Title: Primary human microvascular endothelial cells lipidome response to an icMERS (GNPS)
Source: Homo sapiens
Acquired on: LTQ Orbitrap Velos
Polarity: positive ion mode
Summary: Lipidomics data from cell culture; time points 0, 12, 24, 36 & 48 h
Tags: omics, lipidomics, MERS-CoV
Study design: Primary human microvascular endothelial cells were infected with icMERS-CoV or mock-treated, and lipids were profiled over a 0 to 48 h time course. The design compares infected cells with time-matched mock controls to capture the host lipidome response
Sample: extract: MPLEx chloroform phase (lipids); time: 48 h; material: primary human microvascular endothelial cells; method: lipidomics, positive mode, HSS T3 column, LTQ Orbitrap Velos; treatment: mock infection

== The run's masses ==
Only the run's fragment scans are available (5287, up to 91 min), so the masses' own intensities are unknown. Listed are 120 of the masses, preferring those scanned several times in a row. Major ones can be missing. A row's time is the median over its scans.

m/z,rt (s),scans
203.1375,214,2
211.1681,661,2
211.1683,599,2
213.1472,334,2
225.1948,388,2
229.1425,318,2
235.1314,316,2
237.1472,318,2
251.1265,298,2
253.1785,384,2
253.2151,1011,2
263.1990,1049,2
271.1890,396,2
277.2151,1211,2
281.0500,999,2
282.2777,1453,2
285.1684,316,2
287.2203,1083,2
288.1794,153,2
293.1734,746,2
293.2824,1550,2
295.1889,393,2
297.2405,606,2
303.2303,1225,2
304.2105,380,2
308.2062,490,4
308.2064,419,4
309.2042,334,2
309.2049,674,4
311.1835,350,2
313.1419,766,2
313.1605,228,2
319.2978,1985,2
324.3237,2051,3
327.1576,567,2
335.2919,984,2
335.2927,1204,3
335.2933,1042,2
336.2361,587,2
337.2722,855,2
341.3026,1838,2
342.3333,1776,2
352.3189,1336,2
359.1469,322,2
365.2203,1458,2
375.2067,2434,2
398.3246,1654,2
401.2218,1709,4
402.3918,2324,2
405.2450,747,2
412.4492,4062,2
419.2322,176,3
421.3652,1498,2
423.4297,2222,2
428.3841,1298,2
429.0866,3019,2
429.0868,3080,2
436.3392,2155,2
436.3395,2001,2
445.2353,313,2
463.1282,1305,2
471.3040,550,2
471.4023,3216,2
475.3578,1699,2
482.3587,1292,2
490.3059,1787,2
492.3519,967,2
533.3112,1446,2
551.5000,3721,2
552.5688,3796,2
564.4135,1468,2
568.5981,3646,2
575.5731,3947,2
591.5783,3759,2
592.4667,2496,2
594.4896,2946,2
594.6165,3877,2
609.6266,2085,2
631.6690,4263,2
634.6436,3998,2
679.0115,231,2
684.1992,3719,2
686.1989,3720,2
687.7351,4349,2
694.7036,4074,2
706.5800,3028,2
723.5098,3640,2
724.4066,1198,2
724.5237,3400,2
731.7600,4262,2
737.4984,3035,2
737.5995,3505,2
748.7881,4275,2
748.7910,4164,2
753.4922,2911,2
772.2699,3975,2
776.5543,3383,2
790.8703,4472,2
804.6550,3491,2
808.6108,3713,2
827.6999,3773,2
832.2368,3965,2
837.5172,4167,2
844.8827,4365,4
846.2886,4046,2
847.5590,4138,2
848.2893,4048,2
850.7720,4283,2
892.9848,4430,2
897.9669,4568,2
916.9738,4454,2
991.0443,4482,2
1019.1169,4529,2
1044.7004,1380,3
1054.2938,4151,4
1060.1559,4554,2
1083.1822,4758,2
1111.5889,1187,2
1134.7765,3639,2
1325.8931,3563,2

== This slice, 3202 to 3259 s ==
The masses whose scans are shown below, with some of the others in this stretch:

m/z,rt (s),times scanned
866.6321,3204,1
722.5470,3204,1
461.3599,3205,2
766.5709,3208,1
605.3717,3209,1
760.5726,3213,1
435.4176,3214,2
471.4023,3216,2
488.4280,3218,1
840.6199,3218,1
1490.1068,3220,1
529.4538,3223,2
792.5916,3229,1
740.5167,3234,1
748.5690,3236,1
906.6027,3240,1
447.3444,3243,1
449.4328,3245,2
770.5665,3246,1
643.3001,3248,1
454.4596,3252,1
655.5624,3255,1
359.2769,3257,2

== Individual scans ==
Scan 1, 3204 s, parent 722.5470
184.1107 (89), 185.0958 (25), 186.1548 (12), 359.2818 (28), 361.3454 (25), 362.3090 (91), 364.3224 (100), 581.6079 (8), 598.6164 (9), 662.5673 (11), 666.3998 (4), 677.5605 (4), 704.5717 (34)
Ranked ion formulas (unconfirmed): C42H77NO6P+ 0.14.

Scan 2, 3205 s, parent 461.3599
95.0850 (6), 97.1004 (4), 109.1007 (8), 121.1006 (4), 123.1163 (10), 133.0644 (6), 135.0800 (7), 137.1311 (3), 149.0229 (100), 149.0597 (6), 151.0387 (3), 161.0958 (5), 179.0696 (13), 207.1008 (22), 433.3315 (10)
The ion is C29H49O4+. Estimated probability 0.96. Class: Benzene and substituted derivatives.
Peak assignments:
  m/z 95.0850 C7H11+
  m/z 109.1007 C8H13+
  m/z 121.1006 C9H13+
  m/z 123.1163 C9H15+
  m/z 133.0644 C9H9O+
  m/z 135.0800 C9H11O+
  m/z 149.0229 C8H5O3+
  m/z 149.0597 C9H9O2+
  m/z 161.0958 C11H13O+
  m/z 179.0696 C10H11O3+
  m/z 207.1008 C12H15O3+
  m/z 433.3315 C27H45O4+ (loss of C2H4)

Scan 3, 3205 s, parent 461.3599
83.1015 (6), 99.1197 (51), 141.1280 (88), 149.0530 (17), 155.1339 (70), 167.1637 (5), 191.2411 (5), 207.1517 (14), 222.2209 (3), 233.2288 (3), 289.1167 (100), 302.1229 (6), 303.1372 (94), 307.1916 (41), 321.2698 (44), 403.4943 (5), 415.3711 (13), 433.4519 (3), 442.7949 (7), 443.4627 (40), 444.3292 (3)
The ion is C29H49O4+. A better scan would help confirm this. Much of the strong signal is not assigned to this ion.

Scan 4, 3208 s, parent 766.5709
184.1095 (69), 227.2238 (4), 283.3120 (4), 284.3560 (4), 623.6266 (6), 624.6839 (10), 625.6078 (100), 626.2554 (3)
Best ion formula, uncertain: C44H81NO7P+.

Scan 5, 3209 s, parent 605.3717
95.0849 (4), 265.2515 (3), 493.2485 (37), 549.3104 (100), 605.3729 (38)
Mass differences fit C4H8 to 549.3104. Ranked ion formulas (unconfirmed): C27H57O14+ 0.55; C38H54O4P+ 0.37. If right, neutral C27H56O14, [M+H]+. If C27H57O14+: peaks explained: 549.3104 C23H49O14+, 493.2485 C19H41O14+.

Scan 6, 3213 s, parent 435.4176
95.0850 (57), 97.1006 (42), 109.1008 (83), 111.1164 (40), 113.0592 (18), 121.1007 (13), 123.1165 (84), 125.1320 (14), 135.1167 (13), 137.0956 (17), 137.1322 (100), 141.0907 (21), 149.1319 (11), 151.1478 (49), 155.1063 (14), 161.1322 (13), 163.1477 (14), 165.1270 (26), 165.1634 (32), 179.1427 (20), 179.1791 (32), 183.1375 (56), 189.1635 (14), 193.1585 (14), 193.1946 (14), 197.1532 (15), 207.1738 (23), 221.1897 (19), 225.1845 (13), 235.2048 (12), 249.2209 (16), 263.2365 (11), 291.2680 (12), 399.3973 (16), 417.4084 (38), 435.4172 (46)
The ion is C29H55O2+. Estimated probability 0.93.
Peak assignments:
  m/z 95.0850 C7H11+
  m/z 97.1006 C7H13+
  m/z 109.1008 C8H13+
  m/z 111.1164 C8H15+
  m/z 113.0592 C6H9O2+
  m/z 121.1007 C9H13+
  m/z 123.1165 C9H15+
  m/z 125.1320 C9H17+
  m/z 135.1167 C10H15+
  m/z 137.0956 C9H13O+
  m/z 137.1322 C10H17+
  m/z 141.0907 C8H13O2+
  m/z 149.1319 C11H17+
  m/z 151.1478 C11H19+
  m/z 155.1063 C9H15O2+
  m/z 161.1322 C12H17+
  m/z 163.1477 C12H19+
  m/z 165.1270 C11H17O+
  m/z 165.1634 C12H21+
  m/z 179.1427 C12H19O+
  m/z 179.1791 C13H23+
  m/z 183.1375 C11H19O2+
  m/z 189.1635 C14H21+
  m/z 193.1585 C13H21O+
  m/z 193.1946 C14H25+
  m/z 197.1532 C12H21O2+
  m/z 207.1738 C14H23O+
  m/z 221.1897 C15H25O+
  m/z 225.1845 C14H25O2+
  m/z 235.2048 C16H27O+
  m/z 249.2209 C17H29O+ (loss of C12H26O)
  m/z 263.2365 C18H31O+ (loss of C11H24O)
  m/z 291.2680 C20H35O+ (loss of C9H20O)
  m/z 399.3973 C29H51+ (loss of 2 H2O)
  m/z 417.4084 C29H53O+ (loss of H2O)
  m/z 435.4172 precursor

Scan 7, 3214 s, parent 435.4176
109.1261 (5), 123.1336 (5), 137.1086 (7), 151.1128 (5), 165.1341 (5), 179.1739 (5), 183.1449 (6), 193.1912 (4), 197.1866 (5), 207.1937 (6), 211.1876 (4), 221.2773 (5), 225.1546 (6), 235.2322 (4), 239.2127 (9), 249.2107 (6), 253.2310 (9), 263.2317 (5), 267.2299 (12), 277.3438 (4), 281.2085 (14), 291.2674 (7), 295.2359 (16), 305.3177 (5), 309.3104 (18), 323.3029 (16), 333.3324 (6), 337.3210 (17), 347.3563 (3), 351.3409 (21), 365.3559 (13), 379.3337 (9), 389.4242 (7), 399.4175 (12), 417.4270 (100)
The ion is C29H55O2+. A better scan would help confirm this. Much of the strong signal is not assigned to this ion.

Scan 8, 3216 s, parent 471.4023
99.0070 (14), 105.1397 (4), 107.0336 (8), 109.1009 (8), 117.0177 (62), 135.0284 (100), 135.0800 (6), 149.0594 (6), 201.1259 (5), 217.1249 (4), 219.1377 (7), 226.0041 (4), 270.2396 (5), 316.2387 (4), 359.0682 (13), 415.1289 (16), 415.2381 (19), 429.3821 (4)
Ion C28H55O5+, likely [M+H]+ of C28H54O5; structure open. Estimated probability 0.90.
Peak assignments:
  m/z 99.0070 C4H3O3+
  m/z 107.0336 C3H7O4+
  m/z 109.1009 C8H13+
  m/z 117.0177 C4H5O4+
  m/z 135.0284 C4H7O5+
  m/z 135.0800 C9H11O+
  m/z 149.0594 C9H9O2+
  m/z 201.1259 C14H17O+
  m/z 219.1377 C14H19O2+
Possible structures for C28H54O5 [M+H]+ (probability):
  didodecyl 2-hydroxybutanedioate, CCCCCCCCCCCCOC(=O)CC(O)C(=O)OCCCCCCCCCCCC (0.16)
  bis(2-butyloctyl) 2-hydroxybutanedioate, CCCCCCC(CCCC)COC(=O)CC(O)C(=O)OCC(CCCC)CCCCCC (0.05)
  bis(10-methylundecyl) 2-hydroxybutanedioate, CC(C)CCCCCCCCCOC(=O)CC(O)C(=O)OCCCCCCCCCC(C)C (0.04)
  bis(4-butyloctyl) 2-hydroxybutanedioate, CCCCC(CCCC)CCCOC(=O)CC(O)C(=O)OCCCC(CCCC)CCCC (0.04)
  none of these (0.71)

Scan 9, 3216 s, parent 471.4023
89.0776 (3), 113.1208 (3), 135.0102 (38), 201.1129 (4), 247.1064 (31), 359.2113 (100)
The ion is C28H55O5+. A better scan would help confirm this. Much of the strong signal is not assigned to this ion.

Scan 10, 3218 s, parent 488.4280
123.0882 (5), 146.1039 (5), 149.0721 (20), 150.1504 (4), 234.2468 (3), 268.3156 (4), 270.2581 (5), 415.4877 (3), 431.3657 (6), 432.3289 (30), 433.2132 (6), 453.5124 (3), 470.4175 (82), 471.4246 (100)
Ion C28H58NO5+, likely [M+H]+ of C28H57NO5; structure open. Estimated probability 0.82.
Peak assignments:
  m/z 470.4175 C28H56NO4+ (loss of H2O)

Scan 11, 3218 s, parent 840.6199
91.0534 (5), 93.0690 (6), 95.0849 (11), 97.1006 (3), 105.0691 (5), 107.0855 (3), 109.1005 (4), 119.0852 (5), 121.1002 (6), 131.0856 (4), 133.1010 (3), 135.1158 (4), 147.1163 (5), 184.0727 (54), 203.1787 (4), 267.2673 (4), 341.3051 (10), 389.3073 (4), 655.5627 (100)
Small ions: 121.1002 C9H13+, 119.0852 C9H11+, 95.0849 C7H11+, 93.0690 C7H9+.

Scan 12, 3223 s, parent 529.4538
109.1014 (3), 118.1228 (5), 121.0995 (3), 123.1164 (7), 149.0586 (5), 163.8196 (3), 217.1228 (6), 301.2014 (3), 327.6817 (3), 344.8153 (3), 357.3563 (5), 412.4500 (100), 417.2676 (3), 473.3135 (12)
Small ions: 123.1164 C9H15+, 118.1228 C6H16NO+. Ranked ion formulas (unconfirmed): C30H61N2O5+ 0.38.

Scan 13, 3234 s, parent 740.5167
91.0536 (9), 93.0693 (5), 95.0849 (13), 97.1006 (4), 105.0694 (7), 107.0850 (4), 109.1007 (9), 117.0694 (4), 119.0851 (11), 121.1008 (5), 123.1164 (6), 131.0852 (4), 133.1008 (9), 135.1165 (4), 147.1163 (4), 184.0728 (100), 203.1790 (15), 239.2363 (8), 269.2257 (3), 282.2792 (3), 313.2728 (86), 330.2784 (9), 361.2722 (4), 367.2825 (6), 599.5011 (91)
The ion is C41H75NO8P+. Estimated probability 1.00. Class: Glycerophospholipids.
Peak assignments:
  m/z 91.0536 C7H7+
  m/z 93.0693 C7H9+
  m/z 95.0849 C7H11+
  m/z 97.1006 C7H13+
  m/z 105.0694 C8H9+
  m/z 109.1007 C8H13+
  m/z 119.0851 C9H11+
  m/z 121.1008 C9H13+
  m/z 123.1164 C9H15+
  m/z 133.1008 C10H13+
  m/z 184.0728 C5H15NO4P+
  m/z 203.1790 C15H23+
  m/z 239.2363 C16H31O+
  m/z 313.2728 C19H37O3+
  m/z 330.2784 C22H36NO+
  m/z 361.2722 C23H37O3+
  m/z 367.2825 C22H39O4+
  m/z 599.5011 C39H67O4+ (loss of C2H8NO4P)

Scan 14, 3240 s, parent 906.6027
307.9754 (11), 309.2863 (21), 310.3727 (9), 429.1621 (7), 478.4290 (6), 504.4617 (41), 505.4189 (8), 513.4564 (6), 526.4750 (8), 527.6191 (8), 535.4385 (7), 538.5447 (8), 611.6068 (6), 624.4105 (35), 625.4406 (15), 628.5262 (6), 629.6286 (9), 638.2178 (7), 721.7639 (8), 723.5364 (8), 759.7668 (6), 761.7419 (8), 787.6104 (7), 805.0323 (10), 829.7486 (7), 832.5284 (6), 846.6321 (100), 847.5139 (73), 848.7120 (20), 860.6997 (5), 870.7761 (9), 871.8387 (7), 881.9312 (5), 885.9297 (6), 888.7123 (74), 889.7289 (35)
Best ion formula, uncertain: C47H89NO13P+. A better scan would help confirm this.

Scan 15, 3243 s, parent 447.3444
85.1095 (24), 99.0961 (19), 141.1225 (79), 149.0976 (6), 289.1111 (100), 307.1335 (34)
Best ion formula, uncertain: C28H47O4+. Much of the strong signal is not assigned to this ion.

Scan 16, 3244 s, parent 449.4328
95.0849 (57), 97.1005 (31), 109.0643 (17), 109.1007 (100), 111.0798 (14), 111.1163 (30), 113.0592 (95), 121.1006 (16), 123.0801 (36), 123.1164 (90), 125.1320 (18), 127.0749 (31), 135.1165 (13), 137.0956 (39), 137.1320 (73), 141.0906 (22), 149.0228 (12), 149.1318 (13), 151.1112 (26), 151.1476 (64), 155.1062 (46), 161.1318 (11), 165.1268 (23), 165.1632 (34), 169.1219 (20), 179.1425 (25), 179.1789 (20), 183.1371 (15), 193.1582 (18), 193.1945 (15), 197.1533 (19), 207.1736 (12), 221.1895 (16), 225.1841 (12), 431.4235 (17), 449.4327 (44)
Best ion formula, uncertain: C30H57O2+. Another ion of the same compound would help confirm this. Estimated probability 0.54.
Peak assignments:
  m/z 95.0849 C7H11+
  m/z 97.1005 C7H13+
  m/z 109.0643 C7H9O+
  m/z 109.1007 C8H13+
  m/z 111.0798 C7H11O+
  m/z 111.1163 C8H15+
  m/z 113.0592 C6H9O2+
  m/z 121.1006 C9H13+
  m/z 123.0801 C8H11O+
  m/z 123.1164 C9H15+
  m/z 125.1320 C9H17+
  m/z 127.0749 C7H11O2+
  m/z 135.1165 C10H15+
  m/z 137.0956 C9H13O+
  m/z 137.1320 C10H17+
  m/z 141.0906 C8H13O2+
  m/z 149.1318 C11H17+
  m/z 151.1112 C10H15O+
  m/z 151.1476 C11H19+
  m/z 155.1062 C9H15O2+
  m/z 161.1318 C12H17+
  m/z 165.1268 C11H17O+
  m/z 165.1632 C12H21+
  m/z 169.1219 C10H17O2+
  m/z 179.1425 C12H19O+
  m/z 179.1789 C13H23+
  m/z 183.1371 C11H19O2+
  m/z 193.1582 C13H21O+
  m/z 193.1945 C14H25+
  m/z 197.1533 C12H21O2+
  m/z 207.1736 C14H23O+
  m/z 221.1895 C15H25O+
  m/z 225.1841 C14H25O2+
  m/z 431.4235 C30H55O+ (loss of H2O)
  m/z 449.4327 precursor

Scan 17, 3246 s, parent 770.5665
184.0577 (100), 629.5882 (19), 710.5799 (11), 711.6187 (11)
Best ion formula, uncertain: C43H81NO8P+. A better scan would help confirm this.

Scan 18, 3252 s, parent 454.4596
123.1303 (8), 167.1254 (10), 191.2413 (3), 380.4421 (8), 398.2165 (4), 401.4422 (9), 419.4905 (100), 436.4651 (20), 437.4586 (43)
Best ion formula, uncertain: C29H60NO2+. A better scan would help confirm this. Much of the strong signal is not assigned to this ion.

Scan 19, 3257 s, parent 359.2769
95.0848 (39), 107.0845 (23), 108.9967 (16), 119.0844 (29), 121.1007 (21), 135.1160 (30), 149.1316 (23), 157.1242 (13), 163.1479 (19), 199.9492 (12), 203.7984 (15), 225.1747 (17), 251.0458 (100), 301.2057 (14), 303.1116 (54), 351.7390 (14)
Best ion formula, uncertain: C20H39O5+. This spectrum alone may not be enough to confirm it.

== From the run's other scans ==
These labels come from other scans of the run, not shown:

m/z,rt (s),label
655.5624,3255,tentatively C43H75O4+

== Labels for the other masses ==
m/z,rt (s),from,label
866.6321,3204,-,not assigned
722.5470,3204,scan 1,not assigned
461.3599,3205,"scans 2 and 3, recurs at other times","C29H49O4+ (perhaps background, or a peak's tail)"
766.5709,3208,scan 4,tentatively C44H81NO7P+
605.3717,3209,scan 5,not assigned
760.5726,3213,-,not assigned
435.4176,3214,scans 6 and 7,C29H55O2+
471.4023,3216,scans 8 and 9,probably C28H54O5 [M+H]+
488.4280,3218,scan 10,probably C28H57NO5 [M+H]+
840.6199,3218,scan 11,not assigned
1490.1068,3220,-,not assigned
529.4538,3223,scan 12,not assigned
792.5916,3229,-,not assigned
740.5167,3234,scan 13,C41H75NO8P+
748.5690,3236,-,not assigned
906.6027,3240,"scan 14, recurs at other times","tentatively C47H89NO13P+ (perhaps background, or a peak's tail)"
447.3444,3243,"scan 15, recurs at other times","tentatively C28H47O4+ (the spectrum may be mixed) (perhaps background, or a peak's tail)"
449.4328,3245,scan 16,tentatively C30H57O2+
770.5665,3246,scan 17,tentatively C43H81NO8P+
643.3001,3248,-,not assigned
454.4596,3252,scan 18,tentatively C29H60NO2+ (the spectrum may be mixed)
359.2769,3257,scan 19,tentatively C20H39O5+